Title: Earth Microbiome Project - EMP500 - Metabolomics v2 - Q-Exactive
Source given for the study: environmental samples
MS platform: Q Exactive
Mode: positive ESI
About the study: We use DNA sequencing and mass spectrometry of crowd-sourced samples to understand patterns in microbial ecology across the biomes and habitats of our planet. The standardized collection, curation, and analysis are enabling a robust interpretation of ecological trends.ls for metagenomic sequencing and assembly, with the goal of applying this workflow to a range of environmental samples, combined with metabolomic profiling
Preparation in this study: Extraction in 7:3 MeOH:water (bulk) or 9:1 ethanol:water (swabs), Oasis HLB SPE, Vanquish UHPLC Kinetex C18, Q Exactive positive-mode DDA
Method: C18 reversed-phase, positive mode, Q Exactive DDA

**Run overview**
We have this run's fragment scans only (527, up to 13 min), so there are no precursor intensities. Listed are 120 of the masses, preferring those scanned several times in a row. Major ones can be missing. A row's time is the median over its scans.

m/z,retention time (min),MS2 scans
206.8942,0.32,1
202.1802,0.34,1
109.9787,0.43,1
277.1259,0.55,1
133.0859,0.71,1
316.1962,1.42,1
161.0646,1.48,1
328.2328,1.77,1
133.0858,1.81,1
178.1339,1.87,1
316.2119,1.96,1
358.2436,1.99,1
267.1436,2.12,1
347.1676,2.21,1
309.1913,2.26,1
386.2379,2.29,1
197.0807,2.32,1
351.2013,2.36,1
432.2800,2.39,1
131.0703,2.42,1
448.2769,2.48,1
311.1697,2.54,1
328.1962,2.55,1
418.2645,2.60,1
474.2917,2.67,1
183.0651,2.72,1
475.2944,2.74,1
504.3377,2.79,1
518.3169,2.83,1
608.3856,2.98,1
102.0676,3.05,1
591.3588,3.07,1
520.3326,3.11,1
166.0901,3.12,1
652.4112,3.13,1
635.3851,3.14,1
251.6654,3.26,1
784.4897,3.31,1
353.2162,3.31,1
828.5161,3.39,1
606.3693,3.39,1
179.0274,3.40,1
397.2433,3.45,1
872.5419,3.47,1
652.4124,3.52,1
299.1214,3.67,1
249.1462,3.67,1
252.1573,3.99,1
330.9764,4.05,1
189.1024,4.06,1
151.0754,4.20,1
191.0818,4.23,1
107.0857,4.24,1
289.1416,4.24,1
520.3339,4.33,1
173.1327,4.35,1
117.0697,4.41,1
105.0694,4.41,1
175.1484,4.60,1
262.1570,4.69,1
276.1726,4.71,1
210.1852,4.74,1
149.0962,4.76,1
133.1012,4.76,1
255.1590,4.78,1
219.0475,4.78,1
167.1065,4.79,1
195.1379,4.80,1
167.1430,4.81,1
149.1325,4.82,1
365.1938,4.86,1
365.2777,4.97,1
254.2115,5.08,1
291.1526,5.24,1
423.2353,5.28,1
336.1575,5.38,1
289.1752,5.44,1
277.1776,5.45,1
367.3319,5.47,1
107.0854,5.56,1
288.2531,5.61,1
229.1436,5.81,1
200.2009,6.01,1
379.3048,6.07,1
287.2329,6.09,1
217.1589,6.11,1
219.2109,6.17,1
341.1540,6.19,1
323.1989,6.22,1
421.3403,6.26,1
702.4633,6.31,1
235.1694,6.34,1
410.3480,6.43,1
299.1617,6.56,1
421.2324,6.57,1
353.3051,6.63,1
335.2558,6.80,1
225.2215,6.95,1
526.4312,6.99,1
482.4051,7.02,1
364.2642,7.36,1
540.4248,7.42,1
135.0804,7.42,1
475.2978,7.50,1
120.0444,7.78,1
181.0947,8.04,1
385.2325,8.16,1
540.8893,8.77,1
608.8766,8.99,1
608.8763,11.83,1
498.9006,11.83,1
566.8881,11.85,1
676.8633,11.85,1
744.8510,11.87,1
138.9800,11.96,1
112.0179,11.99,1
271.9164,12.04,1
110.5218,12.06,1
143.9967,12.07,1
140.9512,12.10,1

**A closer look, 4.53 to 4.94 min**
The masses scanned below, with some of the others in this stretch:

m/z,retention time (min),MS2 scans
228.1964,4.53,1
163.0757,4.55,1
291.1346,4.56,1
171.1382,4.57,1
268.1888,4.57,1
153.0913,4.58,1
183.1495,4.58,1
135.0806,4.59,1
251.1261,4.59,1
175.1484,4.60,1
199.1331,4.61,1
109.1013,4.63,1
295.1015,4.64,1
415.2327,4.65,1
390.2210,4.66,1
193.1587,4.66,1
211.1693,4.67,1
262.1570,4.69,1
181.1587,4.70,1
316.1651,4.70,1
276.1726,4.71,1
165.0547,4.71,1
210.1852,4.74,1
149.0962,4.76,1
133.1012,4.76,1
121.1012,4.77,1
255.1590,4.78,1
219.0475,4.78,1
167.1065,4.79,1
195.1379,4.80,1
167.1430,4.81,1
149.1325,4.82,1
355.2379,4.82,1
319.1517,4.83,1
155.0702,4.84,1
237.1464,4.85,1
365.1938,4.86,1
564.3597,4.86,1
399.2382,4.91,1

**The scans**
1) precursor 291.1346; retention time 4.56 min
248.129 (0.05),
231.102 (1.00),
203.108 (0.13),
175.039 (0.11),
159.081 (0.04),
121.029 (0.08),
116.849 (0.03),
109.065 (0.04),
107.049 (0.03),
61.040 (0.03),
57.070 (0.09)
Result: Candidate ion formulas, none certain: C15H19N2O4+ 0.37. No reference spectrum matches.

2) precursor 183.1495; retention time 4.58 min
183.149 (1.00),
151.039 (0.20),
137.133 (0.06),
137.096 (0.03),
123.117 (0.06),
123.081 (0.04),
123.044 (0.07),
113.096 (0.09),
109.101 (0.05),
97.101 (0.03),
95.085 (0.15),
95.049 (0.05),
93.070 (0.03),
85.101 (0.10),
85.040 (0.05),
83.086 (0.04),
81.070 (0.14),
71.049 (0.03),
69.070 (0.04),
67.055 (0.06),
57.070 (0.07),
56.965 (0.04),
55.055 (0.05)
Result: Fragments: 95.085 C7H11+, 85.101 C6H13+, 81.070 C6H9+. Tentative composition C10H19N2O+.

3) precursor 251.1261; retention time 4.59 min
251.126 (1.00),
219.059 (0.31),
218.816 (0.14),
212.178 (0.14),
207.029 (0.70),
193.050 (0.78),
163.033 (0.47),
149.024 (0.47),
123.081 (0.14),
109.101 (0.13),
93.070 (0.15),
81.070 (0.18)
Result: Small ions: 123.081 C8H11O+, 109.101 C8H13+, 93.070 C7H9+, 81.070 C6H9+. Formula: undetermined. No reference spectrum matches.

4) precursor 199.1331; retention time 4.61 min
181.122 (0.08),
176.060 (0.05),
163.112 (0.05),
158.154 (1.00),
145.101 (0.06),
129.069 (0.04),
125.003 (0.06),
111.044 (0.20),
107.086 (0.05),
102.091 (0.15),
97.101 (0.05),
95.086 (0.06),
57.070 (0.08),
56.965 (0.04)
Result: Fragments: 181.122 C11H17O2+, 111.044 C6H7O2+, 57.070 C4H9+. C11H19O3+; most likely C11H18O3 as [M+H]+. No structure assigned. Some main peaks are unassigned, so the spectrum may be mixed.

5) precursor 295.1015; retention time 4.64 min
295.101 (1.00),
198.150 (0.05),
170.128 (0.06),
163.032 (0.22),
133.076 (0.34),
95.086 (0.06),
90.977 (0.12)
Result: Fragments: 163.032 C8H7N2S+, 133.076 C8H9N2+. Tentative composition C16H15N4S+.

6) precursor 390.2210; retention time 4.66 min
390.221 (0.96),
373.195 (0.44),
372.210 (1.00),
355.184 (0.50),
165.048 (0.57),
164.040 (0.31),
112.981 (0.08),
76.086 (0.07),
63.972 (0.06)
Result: Assigned ions: 373.195 C21H29N2O2S+, 372.210 C21H30N3OS+, 355.184 C21H27N2OS+, 165.048 C8H9N2S+, 112.981 C3HN2OS+. The ion is C21H32N3O2S+.

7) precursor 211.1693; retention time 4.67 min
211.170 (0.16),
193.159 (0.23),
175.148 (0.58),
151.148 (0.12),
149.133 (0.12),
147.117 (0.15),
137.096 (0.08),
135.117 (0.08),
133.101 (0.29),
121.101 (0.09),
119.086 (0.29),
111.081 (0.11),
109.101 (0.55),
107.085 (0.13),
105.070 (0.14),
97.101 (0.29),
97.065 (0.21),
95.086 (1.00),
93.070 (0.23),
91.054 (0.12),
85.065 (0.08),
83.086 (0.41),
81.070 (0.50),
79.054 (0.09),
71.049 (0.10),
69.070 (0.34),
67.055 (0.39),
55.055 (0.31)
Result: Precursor loses H2O to 193.159, 2 H2O to 175.148, C2H4O2 to 151.148. Assigned ions: 175.148 C13H19+, 109.101 C8H13+, 95.086 C7H11+, 83.086 C6H11+, 81.070 C6H9+, 67.055 C5H7+. Likely the lipid FA 13:1;O (C13H24O3, [M+H-H2O]+).

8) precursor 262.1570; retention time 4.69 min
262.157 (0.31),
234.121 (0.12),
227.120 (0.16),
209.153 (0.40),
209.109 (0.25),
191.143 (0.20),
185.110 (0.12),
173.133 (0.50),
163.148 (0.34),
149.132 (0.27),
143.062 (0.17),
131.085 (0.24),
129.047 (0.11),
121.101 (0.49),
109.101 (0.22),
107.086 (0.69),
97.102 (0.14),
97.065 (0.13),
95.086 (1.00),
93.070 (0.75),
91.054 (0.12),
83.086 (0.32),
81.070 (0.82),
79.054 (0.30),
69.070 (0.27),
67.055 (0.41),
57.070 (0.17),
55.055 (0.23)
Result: Precursor loses H2O + NH3 to 227.120. Small ions: 173.133 C13H17+, 107.086 C8H11+, 95.086 C7H11+, 93.070 C7H9+, 81.070 C6H9+. Formula: undetermined. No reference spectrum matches.

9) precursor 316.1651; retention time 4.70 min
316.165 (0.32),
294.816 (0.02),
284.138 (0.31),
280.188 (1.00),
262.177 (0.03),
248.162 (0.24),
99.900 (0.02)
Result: Precursor loses CH4O to 284.138, HCl to 280.188. Assigned ions: 284.138 C13H24ClNNaO2+, 280.188 C14H27NNaO3+. Tentative composition C14H28ClNNaO3+.

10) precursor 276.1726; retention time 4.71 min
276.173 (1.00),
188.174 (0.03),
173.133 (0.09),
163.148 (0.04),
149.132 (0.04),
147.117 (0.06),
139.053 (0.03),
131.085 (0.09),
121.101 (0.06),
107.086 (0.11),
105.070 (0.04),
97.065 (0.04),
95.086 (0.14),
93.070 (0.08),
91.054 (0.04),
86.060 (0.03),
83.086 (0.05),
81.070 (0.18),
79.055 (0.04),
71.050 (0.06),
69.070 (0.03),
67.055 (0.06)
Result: Tentative composition C15H27KNO+. This ion alone may not settle the call.

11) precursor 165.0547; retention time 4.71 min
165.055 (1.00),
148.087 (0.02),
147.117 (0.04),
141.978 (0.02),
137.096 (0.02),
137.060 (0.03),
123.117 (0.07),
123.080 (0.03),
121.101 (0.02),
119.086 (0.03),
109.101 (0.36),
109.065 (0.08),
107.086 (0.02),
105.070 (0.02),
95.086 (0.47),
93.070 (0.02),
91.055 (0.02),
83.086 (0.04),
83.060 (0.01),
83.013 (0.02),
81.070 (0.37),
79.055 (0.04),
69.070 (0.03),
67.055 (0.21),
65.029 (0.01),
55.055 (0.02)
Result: The ion is C9H9O3+.

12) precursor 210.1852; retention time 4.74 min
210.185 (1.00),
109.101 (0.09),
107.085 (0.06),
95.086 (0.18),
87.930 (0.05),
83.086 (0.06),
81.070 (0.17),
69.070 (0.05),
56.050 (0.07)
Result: Assigned ions: 109.101 C8H13+, 95.086 C7H11+, 81.070 C6H9+, 56.050 C3H6N+. The ion is C13H24NO+.

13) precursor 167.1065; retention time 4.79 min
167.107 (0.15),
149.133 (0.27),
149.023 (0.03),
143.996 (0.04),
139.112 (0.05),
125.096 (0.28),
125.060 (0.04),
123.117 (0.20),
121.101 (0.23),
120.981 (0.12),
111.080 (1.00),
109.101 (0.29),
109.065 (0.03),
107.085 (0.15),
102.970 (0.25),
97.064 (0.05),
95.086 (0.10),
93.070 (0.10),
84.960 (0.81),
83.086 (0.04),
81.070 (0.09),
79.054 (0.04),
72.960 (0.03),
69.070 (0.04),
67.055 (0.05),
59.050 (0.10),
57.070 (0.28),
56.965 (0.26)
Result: Precursor loses C2H2O to 125.096, CO2 to 123.117, CH2O2 to 121.101, C2H4O2 to 107.085. Fragments: 111.080 C7H11O+, 109.101 C8H13+, 57.070 C4H9+. C10H15O2+; most likely C10H14O2 as [M+H]+. No structure assigned.
Possible structures for C10H14O2 [M+H]+ (probability):
- Dolichodial, C=C(C=O)C1CCC(C)C1C=O 0.25
- 4a-methyl-4,5,6,7-tetrahydro-3H-chromen-2-one, CC12CCCC=C1OC(=O)CC2 0.20
- 1,2,4-trimethyl-8-oxabicyclo[3.2.1]oct-6-en-3-one, CC1C(=O)C(C)C2(C)C=CC1O2 0.07
- not listed 0.48

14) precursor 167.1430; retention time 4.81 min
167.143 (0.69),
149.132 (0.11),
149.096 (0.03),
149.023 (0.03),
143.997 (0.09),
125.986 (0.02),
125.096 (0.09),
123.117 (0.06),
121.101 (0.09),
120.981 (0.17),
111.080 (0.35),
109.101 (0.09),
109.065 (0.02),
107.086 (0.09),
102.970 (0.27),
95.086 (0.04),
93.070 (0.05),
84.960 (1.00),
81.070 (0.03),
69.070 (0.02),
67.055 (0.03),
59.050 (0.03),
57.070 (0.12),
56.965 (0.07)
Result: Precursor loses H2O to 149.132, C4H8 to 111.080. Assigned product ions: 111.080 C7H11O+, 57.070 C4H9+. C11H19O+; most likely C11H18O as [M+H]+. No structure assigned. Some main peaks are unassigned, so the spectrum may be mixed.

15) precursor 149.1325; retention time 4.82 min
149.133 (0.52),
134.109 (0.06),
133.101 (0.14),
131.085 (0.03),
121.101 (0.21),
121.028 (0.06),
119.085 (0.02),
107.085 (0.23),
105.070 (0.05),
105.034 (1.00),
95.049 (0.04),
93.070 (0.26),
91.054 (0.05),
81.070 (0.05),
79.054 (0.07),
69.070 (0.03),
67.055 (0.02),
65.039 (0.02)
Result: Appears at about the same time as scan 14, and together they fit one molecule, C11H18O, as [M+H]+ there and [M+H-H2O]+ here. So this ion is probably C11H17+.

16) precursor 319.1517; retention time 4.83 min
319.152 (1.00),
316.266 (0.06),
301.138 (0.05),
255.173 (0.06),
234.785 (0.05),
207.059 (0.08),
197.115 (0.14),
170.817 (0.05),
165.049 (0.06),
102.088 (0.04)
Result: Tentative composition C16H24NaO5+.

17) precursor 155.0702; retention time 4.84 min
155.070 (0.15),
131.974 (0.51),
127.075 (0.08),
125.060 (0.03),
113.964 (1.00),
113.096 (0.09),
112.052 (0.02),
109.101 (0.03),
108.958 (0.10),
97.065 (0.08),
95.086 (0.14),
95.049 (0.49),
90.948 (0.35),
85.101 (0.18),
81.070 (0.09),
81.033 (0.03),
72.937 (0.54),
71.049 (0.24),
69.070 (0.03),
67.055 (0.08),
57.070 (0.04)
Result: Precursor loses C2H4O2 to 95.049. The ion is C8H11O3+. Some main peaks are unassigned, so the spectrum may be mixed.

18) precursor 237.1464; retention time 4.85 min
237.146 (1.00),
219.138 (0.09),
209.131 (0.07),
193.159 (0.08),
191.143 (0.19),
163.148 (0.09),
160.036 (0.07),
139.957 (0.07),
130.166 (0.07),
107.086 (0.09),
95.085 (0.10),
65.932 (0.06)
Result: The ion is C12H22NaO3+. A better scan would help confirm this.

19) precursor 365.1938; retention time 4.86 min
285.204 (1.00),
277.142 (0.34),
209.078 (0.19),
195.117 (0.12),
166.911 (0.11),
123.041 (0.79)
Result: Tentative composition C18H30NaO6+. A better scan would help confirm this.

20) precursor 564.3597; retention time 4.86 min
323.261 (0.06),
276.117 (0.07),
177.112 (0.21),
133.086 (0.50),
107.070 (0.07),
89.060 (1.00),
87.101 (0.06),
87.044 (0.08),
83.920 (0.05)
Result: Assigned ions: 177.112 C8H17O4+, 133.086 C6H13O3+, 89.060 C4H9O2+, 87.044 C4H7O2+. [M+NH4]+ of C24H50O13: dodecaethylene glycol, OCCOCCOCCOCCOCCOCCOCCOCCOCCOCCOCCOCCO. Class: Organooxygen compounds.
Possible structures for C24H50O13 [M+NH4]+ (probability):
- dodecaethylene glycol, OCCOCCOCCOCCOCCOCCOCCOCCOCCOCCOCCOCCO 0.95
- not listed 0.05

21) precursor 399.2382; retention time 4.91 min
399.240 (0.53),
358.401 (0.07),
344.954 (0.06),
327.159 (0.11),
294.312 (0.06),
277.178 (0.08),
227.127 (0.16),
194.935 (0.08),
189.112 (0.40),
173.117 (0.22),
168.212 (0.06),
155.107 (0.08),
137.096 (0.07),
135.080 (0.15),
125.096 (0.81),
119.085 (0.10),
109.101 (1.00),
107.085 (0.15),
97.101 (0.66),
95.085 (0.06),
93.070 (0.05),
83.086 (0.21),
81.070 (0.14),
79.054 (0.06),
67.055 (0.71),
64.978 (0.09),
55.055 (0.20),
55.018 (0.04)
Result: C21H35O7+; most likely C21H34O7 as [M+H]+. No structure assigned.

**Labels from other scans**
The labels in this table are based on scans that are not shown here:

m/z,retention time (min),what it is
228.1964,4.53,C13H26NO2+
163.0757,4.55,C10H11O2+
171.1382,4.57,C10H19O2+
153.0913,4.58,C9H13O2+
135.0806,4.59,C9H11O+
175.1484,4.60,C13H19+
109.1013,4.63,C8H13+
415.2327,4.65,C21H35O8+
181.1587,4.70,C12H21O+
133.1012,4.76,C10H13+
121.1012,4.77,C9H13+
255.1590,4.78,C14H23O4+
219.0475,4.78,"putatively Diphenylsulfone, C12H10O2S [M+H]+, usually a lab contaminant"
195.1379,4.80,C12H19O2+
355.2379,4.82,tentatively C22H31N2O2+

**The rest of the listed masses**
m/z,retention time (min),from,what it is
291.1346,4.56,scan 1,unknown
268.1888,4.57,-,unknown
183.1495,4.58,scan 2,tentatively C10H19N2O+
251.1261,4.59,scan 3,unknown
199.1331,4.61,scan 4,probably C11H18O3 [M+H]+ (the spectrum may be mixed)
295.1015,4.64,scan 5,tentatively C16H15N4S+
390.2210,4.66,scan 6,C21H32N3O2S+
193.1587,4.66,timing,probably [M+H-2H2O]+ of the molecule that gives 211.1693 (likely FA 13:1;O)
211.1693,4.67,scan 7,"likely FA 13:1;O, C13H24O3 [M+H-H2O]+"
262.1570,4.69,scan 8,unknown
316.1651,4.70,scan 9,tentatively C14H28ClNNaO3+
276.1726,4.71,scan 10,tentatively C15H27KNO+
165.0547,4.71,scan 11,probably C9H9O3+
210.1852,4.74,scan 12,C13H24NO+
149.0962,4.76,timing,probably [M+H-H2O]+ of the molecule that gives 167.1065 (C10H14O2)
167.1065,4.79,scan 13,probably C10H14O2 [M+H]+
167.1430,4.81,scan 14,probably C11H18O [M+H]+ (the spectrum may be mixed)
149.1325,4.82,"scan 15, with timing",probably [M+H-H2O]+ of the molecule that gives 167.1430 (C11H18O)
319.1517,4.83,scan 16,tentatively C16H24NaO5+
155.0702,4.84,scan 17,probably C8H11O3+ (the spectrum may be mixed)
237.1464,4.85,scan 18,probably C12H22NaO3+
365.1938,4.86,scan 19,tentatively C18H30NaO6+
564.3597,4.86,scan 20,"dodecaethylene glycol, C24H50O13 [M+NH4]+, usually a lab contaminant"
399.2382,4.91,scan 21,probably C21H34O7 [M+H]+

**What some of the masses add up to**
- At 4.67 min, 2 masses probably come from one molecule, likely FA 13:1;O (C13H24O3): 211.1693 [M+H-H2O]+ and 193.1587 [M+H-2H2O]+.
- At 4.79 min, 2 masses probably come from one molecule, C10H14O2: 167.1065 [M+H]+ and 149.0962 [M+H-H2O]+.
- At 4.81 min, 2 masses probably come from one molecule, C11H18O: 167.1430 [M+H]+ and 149.1325 [M+H-H2O]+.